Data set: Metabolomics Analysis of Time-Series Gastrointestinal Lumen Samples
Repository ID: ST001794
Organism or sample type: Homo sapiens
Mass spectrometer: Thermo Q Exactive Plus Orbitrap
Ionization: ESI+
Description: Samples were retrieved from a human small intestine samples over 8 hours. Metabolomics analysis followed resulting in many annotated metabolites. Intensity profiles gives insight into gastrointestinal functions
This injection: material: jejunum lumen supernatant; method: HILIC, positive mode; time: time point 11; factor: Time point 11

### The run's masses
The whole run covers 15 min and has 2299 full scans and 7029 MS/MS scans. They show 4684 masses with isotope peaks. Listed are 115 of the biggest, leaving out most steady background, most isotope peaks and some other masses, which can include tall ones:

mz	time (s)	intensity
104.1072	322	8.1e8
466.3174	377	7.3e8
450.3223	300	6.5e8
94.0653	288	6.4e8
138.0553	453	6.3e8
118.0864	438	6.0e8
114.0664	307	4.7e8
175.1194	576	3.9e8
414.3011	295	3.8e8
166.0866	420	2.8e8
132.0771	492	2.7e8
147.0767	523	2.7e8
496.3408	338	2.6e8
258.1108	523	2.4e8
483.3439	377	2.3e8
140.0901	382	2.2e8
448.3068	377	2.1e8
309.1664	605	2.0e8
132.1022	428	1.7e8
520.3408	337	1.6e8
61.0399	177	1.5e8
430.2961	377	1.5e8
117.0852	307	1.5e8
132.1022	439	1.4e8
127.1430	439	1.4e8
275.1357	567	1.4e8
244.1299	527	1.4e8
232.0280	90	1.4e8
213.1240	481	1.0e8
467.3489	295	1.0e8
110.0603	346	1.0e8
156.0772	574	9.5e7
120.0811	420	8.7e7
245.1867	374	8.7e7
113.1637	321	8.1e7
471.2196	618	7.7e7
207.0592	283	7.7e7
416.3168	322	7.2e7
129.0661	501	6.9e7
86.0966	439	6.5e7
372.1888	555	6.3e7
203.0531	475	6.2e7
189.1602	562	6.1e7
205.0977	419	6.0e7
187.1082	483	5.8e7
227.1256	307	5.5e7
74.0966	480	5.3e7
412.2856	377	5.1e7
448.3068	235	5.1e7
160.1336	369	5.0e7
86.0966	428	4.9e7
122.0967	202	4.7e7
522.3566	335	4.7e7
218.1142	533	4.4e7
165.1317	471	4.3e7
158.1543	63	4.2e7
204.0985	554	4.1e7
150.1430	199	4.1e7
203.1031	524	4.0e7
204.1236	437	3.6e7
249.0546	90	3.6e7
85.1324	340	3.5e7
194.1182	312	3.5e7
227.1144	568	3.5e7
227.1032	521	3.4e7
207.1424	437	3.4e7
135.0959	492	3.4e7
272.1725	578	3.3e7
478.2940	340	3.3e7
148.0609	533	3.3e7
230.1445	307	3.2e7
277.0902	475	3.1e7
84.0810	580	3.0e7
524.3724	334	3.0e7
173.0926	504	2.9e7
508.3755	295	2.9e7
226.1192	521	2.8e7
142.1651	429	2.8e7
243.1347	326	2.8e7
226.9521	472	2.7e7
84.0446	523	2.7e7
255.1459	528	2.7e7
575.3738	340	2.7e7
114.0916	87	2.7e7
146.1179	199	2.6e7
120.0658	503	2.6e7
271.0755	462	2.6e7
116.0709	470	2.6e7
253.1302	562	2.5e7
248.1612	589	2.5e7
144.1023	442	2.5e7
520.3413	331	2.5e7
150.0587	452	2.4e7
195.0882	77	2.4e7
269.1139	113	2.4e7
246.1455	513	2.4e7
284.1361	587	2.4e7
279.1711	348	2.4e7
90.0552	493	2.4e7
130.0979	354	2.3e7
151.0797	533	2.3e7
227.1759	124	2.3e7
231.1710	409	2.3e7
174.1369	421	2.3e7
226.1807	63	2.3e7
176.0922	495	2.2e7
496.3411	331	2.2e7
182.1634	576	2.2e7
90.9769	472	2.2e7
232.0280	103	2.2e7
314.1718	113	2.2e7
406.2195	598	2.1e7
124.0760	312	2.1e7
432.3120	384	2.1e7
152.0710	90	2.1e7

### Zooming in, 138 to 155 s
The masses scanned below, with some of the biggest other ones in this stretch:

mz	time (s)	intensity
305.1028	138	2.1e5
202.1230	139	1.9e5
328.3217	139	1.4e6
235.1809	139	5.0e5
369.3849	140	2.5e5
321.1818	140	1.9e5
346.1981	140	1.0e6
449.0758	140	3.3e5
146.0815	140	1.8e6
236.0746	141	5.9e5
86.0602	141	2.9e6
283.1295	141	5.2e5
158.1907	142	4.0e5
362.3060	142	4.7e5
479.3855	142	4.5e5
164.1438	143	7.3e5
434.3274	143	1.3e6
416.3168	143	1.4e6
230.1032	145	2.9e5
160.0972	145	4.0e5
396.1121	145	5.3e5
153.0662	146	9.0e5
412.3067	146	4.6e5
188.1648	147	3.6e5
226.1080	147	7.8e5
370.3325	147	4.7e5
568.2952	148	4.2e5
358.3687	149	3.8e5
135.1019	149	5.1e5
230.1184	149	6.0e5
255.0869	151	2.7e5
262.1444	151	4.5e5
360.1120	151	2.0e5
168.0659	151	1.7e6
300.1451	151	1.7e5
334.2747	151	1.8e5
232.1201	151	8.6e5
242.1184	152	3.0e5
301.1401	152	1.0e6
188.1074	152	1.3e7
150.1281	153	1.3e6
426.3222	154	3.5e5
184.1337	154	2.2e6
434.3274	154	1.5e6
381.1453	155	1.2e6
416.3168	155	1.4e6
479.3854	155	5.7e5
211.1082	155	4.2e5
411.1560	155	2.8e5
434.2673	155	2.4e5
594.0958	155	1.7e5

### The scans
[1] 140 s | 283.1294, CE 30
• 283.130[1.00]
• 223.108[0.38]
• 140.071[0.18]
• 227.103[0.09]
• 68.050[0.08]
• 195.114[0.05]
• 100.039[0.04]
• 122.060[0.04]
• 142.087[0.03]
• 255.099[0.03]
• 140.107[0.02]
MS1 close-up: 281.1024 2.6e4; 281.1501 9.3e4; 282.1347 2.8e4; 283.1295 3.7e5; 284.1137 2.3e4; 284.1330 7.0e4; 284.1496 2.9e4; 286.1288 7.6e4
Composition C13H19N2O5+; not identified further. (p = 0.98). Class: Carboxylic acids and derivatives.
Peak assignments: 68.050 C4H6N+ | 100.039 C4H6NO2+ | 122.060 C7H8NO+ | 140.071 C7H10NO2+ | 140.107 C8H14NO+ | 142.087 C7H12NO2+ | 195.114 C10H15N2O2+ (C3H4O3 lost) | 223.108 C11H15N2O3+ (C2H4O2 lost) | 227.103 C10H15N2O4+ (C3H4O lost) | 255.099 C11H15N2O5+ (C2H4 lost) | 283.130 C13H19N2O5+ precursor

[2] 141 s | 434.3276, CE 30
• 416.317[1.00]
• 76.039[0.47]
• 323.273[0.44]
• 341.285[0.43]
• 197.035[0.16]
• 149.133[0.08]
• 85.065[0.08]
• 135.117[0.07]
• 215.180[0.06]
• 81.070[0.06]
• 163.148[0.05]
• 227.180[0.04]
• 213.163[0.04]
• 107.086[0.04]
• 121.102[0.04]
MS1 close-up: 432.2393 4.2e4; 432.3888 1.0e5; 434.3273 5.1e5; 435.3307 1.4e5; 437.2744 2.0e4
[M+H]+ of C26H43NO4, probably Glycolithocholic acid, CC(CCC(=O)NCC(=O)O)C1CCC2C3CCC4CC(O)CCC4(C)C3CCC12C. (p = 0.84). Class: Steroids and steroid derivatives.
Structure candidates for C26H43NO4 [M+H]+, most likely first: Glycolithocholic acid, CC(CCC(=O)NCC(=O)O)C1CCC2C3CCC4CC(O)CCC4(C)C3CCC12C: 0.84 | not listed: 0.16
Peak assignments: 76.039 C2H6NO2+ | 81.070 C6H9+ | 85.065 C5H9O+ | 107.086 C8H11+ | 121.102 C9H13+ | 135.117 C10H15+ | 149.133 C11H17+ | 163.148 C12H19+ | 215.180 C16H23+ | 227.180 C17H23+ | 341.285 C24H37O+ (C2H7NO3 lost) | 416.317 C26H42NO3+ (H2O lost)

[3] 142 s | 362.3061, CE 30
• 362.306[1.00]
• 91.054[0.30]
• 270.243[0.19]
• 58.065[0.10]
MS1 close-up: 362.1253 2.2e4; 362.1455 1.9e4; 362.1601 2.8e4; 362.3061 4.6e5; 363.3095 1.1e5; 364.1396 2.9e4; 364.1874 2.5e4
Composition C23H40NO2+; not identified further. (p = 1.00). Class: Benzene and substituted derivatives.
Peak assignments: 58.065 C3H8N+ | 91.054 C7H7+ | 270.243 C16H32NO2+ (C7H8 lost) | 362.306 C23H40NO2+ precursor

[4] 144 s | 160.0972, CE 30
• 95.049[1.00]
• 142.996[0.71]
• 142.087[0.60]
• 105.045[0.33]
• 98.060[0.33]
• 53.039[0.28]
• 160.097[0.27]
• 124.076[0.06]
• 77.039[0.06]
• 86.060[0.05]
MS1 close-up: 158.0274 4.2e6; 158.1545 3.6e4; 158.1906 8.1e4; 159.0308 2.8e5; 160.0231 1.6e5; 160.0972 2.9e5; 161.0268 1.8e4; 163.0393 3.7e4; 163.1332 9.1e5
Likely formula C7H13NO3 ([M+H]+, ion C7H14NO3+). (p = 0.91).
Structure candidates for C7H13NO3 [M+H]+, most likely first: calystegine A3, OC1CC2CCC(O)(N2)C1O: 0.13 | 8-azabicyclo[3.2.1]octane-1,2,7-triol, OC1CCC2CC(O)C1(O)N2: 0.08 | not listed: 0.79
Peak assignments: 53.039 C4H5+ | 77.039 C6H5+ | 86.060 C4H8NO+ (C3H6O2 lost) | 95.049 C6H7O+ | 98.060 C5H8NO+ (C2H6O2 lost) | 124.076 C7H10NO+ (2 H2O lost) | 142.087 C7H12NO2+ (H2O lost) | 160.097 C7H14NO3+ precursor

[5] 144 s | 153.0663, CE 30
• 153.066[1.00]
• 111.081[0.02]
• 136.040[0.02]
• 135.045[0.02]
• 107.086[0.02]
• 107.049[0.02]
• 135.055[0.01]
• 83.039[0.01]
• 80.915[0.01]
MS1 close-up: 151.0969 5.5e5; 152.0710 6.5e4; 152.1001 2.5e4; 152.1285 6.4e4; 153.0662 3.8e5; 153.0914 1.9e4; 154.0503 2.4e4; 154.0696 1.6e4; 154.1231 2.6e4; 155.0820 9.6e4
Ion formula probably C7H9N2O2+.

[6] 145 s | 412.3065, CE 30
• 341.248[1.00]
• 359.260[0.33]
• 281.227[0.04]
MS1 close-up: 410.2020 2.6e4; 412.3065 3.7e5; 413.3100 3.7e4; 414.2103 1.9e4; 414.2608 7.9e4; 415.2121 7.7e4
Composition C23H42NO5+; not identified further. (p = 0.99). Class: Steroids and steroid derivatives.
Peak assignments: 281.227 C21H29+ | 341.248 C23H33O2+ | 359.260 C23H35O3+ (2 H2O + NH3 lost)

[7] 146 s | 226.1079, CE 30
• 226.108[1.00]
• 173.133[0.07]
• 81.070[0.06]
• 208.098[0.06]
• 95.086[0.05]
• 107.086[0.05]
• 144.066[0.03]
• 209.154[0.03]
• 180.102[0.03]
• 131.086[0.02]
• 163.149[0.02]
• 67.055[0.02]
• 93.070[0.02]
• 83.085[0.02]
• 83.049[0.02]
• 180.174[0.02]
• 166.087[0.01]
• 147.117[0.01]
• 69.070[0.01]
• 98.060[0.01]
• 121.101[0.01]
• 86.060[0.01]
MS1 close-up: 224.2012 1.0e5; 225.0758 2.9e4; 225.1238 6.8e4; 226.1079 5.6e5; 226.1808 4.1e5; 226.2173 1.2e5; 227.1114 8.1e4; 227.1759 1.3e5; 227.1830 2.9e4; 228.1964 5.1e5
Composition C11H16NO4+; not identified further. (p = 0.92).
Peak assignments: 67.055 C5H7+ | 69.070 C5H9+ | 81.070 C6H9+ | 83.049 C5H7O+ | 83.085 C6H11+ | 86.060 C4H8NO+ | 93.070 C7H9+ | 95.086 C7H11+ | 98.060 C5H8NO+ | 107.086 C8H11+ | 121.101 C9H13+ | 131.086 C10H11+ (CH5NO4 lost) | 144.066 C6H10NO3+ (C5H6O lost) | 166.087 C9H12NO2+ (C2H4O2 lost) | 180.102 C10H14NO2+ (CH2O2 lost) | 208.098 C11H14NO3+ (H2O lost) | 226.108 C11H16NO4+ precursor

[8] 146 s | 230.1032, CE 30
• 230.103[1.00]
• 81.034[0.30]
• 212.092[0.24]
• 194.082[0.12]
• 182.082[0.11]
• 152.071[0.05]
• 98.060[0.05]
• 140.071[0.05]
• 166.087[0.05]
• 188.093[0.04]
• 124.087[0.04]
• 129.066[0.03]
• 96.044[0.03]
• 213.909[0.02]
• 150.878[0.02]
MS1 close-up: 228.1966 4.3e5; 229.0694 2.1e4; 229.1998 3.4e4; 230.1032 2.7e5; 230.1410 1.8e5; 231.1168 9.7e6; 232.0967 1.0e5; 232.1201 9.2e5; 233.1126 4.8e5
Ion formula probably C10H16NO5+. (p = 0.70).
Structure candidates for C10H17NO6 [M+H-H2O]+, most likely first: C=CC(=O)N(C)C1C(O)OC(CO)C(O)C1O: 0.10 | CC(=O)N(C(C)=O)C1COC(CO)C(O)C1O (in silico): 0.05 | not listed: 0.85
Peak assignments: 81.034 C5H5O+ | 96.044 C5H6NO+ | 98.060 C5H8NO+ | 140.071 C7H10NO2+ (C3H6O3 lost) | 152.071 C8H10NO2+ (C2H6O3 lost) | 166.087 C9H12NO2+ (CH2O2 + H2O lost) | 182.082 C9H12NO3+ (CH4O2 lost) | 188.093 C8H14NO4+ (C2H2O lost) | 194.082 C10H12NO3+ (2 H2O lost) | 212.092 C10H14NO4+ (H2O lost) | 230.103 C10H16NO5+ precursor

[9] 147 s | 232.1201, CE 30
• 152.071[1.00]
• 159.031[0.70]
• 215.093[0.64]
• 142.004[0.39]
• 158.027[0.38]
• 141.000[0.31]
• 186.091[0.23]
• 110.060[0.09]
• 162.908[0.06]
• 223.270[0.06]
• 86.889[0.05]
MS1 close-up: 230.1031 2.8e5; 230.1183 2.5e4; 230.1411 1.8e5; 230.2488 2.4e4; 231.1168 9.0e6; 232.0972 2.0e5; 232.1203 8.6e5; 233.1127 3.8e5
Neutral losses: NH3 to 215.093. No formula scored well. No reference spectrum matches.

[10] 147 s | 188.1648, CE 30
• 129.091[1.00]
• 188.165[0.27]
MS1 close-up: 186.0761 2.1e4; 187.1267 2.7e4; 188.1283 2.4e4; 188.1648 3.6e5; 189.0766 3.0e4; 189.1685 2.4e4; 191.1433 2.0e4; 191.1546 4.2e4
Composition C10H22NO2+; not identified further. (p = 0.98).
Peak assignments: 129.091 C7H13O2+ (C3H9N lost) | 188.165 C10H22NO2+ precursor

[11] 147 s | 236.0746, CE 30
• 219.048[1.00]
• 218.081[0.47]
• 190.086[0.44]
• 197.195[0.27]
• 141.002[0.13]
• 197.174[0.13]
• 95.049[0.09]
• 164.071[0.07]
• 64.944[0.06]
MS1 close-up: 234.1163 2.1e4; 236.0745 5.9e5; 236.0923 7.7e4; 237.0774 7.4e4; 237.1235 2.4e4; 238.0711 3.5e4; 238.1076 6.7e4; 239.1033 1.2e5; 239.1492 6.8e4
Ion formula probably C12H14NO2S+. This scan alone may not settle the call.

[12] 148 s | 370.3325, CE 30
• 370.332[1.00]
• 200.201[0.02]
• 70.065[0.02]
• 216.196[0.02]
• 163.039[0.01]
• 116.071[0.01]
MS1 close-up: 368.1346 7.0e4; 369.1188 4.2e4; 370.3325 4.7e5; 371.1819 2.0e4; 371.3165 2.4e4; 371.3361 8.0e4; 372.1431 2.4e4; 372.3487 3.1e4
Ion formula probably C22H44NO3+. (p = 0.68).
Peak assignments: 70.065 C4H8N+ | 116.071 C5H10NO2+ | 200.201 C12H26NO+ | 216.196 C12H26NO2+ | 370.332 C22H44NO3+ precursor

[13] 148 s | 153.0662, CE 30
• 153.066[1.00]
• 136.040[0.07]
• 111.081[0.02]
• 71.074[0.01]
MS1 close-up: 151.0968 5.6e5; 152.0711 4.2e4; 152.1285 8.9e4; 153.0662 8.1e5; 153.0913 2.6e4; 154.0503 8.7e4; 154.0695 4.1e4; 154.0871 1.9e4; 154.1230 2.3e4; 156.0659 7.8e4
Likely formula C7H8N2O2 ([M+H]+, ion C7H9N2O2+). (p = 0.82).
Structure candidates for C7H8N2O2 [M+H]+, most likely first: N1-Methyl-4-pyridone-3-carboxamide, Cn1ccc(=O)c(C(N)=O)c1: 0.38 | not listed: 0.62
Peak assignments: 136.040 C7H6NO2+ (NH3 lost) | 153.066 C7H9N2O2+ precursor

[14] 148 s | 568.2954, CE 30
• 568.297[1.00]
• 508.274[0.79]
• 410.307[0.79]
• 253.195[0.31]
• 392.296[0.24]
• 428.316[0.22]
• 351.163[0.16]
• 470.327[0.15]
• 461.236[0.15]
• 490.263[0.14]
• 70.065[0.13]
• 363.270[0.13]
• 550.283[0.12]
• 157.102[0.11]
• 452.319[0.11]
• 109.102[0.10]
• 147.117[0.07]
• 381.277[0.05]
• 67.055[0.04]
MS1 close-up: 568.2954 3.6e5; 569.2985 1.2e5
Likely formula C29H45NO8S ([M+H]+, ion C29H46NO8S+). (p = 0.86). Class: Steroids and steroid derivatives.
Peak assignments: 67.055 C5H7+ | 70.065 C4H8N+ | 109.102 C8H13+ | 147.117 C11H15+ | 157.102 C12H13+ | 253.195 C19H25+ | 351.163 C19H27O4S+ | 363.270 C26H35O+ | 392.296 C27H38NO+ | 410.307 C27H40NO2+ | 428.316 C27H42NO3+ | 452.319 C26H46NO3S+ | 461.236 C26H37O5S+ | 470.327 C29H44NO4+ (H2O4S lost) | 490.263 C27H40NO5S+ (C2H6O3 lost) | 508.274 C27H42NO6S+ (C2H4O2 lost) | 550.283 C29H44NO7S+ (H2O lost) | 568.297 C29H46NO8S+ precursor

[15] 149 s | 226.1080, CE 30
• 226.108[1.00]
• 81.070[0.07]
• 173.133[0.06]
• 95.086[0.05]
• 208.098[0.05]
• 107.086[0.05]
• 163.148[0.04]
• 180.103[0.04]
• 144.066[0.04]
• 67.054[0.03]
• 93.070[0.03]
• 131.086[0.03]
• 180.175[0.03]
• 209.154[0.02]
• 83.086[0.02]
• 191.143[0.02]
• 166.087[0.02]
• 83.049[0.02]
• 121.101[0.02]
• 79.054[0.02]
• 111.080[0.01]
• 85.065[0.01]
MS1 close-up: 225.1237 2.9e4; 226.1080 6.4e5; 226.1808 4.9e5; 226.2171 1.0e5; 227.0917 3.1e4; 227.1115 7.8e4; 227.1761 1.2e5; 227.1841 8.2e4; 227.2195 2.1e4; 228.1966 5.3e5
Composition C11H16NO4+; not identified further. (p = 0.92).
Peak assignments: 67.054 C5H7+ | 79.054 C6H7+ | 81.070 C6H9+ | 83.049 C5H7O+ | 83.086 C6H11+ | 85.065 C5H9O+ | 93.070 C7H9+ | 95.086 C7H11+ | 107.086 C8H11+ | 111.080 C7H11O+ | 121.101 C9H13+ | 131.086 C10H11+ (CH5NO4 lost) | 144.066 C6H10NO3+ (C5H6O lost) | 166.087 C9H12NO2+ (C2H4O2 lost) | 180.103 C10H14NO2+ (CH2O2 lost) | 208.098 C11H14NO3+ (H2O lost) | 226.108 C11H16NO4+ precursor

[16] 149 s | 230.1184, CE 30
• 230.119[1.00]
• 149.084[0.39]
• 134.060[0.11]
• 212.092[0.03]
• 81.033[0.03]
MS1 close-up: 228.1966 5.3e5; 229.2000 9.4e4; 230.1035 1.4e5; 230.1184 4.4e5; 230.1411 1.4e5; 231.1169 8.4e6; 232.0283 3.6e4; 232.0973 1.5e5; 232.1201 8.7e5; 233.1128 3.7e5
Ion formula probably C14H16NO2+. (p = 0.73).
Peak assignments: 81.033 C5H5O+ | 134.060 C8H8NO+ (C6H8O lost) | 149.084 C9H11NO+• | 230.119 C14H16NO2+ precursor

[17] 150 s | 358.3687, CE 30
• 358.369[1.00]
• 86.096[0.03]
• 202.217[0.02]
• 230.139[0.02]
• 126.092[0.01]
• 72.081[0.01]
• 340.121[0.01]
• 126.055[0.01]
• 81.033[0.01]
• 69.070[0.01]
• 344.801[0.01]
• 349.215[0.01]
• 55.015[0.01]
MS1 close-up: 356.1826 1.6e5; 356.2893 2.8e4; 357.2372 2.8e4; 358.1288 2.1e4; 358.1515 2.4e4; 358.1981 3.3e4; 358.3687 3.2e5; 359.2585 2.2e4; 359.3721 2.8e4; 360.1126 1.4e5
Ion formula probably C22H48NO2+.

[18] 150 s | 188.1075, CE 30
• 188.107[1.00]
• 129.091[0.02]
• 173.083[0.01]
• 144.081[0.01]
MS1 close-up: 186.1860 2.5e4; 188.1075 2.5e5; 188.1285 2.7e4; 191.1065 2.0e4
Likely formula C12H13NO ([M+H]+, ion C12H14NO+).

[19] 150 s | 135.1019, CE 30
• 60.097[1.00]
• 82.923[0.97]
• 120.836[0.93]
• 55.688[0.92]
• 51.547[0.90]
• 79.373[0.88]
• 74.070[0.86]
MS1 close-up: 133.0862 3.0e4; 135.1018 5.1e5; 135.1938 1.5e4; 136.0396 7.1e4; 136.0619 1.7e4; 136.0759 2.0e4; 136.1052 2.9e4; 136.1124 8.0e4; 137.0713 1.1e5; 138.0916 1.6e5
Ion formula probably C6H15O3+. Much of the strong signal is not assigned to this ion.

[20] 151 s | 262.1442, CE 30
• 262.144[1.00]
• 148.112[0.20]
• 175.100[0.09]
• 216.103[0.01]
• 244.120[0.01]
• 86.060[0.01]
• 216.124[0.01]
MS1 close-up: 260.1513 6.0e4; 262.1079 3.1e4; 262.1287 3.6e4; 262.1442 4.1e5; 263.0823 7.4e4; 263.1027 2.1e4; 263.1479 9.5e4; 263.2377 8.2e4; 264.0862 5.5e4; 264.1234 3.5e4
Composition C15H20NO3+; not identified further. (p = 0.96).
Peak assignments: 86.060 C4H8NO+ | 148.112 C10H14N+ | 175.100 C11H13NO+• | 216.103 C13H14NO2+ (C2H6O lost) | 262.144 C15H20NO3+ precursor

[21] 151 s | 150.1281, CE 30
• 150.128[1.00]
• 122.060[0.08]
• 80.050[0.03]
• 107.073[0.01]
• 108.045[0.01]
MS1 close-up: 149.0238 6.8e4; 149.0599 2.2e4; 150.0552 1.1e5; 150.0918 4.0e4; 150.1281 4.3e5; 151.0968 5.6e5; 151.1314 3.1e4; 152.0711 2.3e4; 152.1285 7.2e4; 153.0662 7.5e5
Ion formula probably C10H16N+.

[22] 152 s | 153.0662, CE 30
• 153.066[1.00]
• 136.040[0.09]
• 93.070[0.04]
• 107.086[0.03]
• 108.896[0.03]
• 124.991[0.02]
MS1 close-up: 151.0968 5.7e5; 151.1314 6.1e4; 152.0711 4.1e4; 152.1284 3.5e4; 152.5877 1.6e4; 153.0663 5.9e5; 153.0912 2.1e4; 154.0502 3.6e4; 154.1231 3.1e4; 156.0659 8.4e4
Likely formula C7H8N2O2 ([M+H]+, ion C7H9N2O2+).

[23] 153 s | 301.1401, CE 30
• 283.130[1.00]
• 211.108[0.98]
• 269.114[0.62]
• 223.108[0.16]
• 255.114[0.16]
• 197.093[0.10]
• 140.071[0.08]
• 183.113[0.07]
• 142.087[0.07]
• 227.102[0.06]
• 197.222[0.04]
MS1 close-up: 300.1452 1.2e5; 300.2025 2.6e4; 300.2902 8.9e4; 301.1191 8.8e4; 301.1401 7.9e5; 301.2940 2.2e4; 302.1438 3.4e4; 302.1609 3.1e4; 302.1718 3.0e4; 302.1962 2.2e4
Composition C13H21N2O6+; not identified further. (p = 0.99).
Peak assignments: 140.071 C7H10NO2+ | 142.087 C7H12NO2+ | 183.113 C9H15N2O2+ | 197.093 C9H13N2O3+ | 211.108 C10H15N2O3+ (C3H6O3 lost) | 223.108 C11H15N2O3+ (C2H6O3 lost) | 269.114 C12H17N2O5+ (CH4O lost) | 283.130 C13H19N2O5+ (H2O lost)

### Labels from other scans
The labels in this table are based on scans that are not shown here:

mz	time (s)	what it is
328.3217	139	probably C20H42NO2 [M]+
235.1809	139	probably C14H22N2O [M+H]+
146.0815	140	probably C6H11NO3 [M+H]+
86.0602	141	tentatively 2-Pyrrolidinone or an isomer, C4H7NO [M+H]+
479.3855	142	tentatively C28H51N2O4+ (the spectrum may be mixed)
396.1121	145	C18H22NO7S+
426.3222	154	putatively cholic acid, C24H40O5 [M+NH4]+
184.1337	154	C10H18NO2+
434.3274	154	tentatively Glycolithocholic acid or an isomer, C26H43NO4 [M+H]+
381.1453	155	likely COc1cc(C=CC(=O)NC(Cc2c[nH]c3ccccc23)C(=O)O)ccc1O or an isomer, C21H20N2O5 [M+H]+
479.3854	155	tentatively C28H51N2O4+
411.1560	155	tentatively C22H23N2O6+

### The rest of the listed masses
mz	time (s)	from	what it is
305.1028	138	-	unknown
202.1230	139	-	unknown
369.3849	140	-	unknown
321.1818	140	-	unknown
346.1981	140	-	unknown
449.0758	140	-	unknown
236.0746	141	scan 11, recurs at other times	tentatively C12H14NO2S+ (perhaps background, or a peak's tail)
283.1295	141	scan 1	C13H19N2O5+
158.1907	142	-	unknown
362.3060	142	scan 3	C23H40NO2+
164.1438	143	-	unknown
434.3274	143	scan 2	likely Glycolithocholic acid, C26H43NO4 [M+H]+
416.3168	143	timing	probably [M+H-H2O]+ of the molecule that gives 434.3274 (likely Glycolithocholic acid)
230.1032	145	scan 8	tentatively C10H16NO5+
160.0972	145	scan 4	probably C7H13NO3 [M+H]+
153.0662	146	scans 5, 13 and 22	probably C7H8N2O2 [M+H]+
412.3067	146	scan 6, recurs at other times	C23H42NO5+ (perhaps background, or a peak's tail)
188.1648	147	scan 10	C10H22NO2+
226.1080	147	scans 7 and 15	C11H16NO4+
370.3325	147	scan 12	tentatively C22H44NO3+
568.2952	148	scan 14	probably C29H45NO8S [M+H]+
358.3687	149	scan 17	tentatively C22H48NO2+
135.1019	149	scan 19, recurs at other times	tentatively C6H15O3+ (the spectrum may be mixed) (perhaps background, or a peak's tail)
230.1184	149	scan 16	tentatively C14H16NO2+
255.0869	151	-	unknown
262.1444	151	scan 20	C15H20NO3+
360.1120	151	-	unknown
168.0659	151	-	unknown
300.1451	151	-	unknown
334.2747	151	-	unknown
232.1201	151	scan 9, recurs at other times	unknown (perhaps background, or a peak's tail)
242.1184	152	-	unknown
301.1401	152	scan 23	C13H21N2O6+
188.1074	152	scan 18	probably C12H13NO [M+H]+
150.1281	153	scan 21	tentatively C10H16N+
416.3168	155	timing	probably [M+H-H2O]+ of the molecule that gives 434.3274 (tentatively Glycolithocholic acid or an isomer)
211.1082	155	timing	probably an in-source fragment of the molecule that gives 301.1401 (C13H21N2O6+)
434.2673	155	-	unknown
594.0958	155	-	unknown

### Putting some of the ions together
- At 143 s, 2 masses probably come from one molecule, likely Glycolithocholic acid (C26H43NO4): 434.3274 [M+H]+ and 416.3168 [M+H-H2O]+.
- At 154 s, 2 masses probably come from one molecule, tentatively Glycolithocholic acid or an isomer (C26H43NO4): 434.3274 [M+H]+ and 416.3168 [M+H-H2O]+.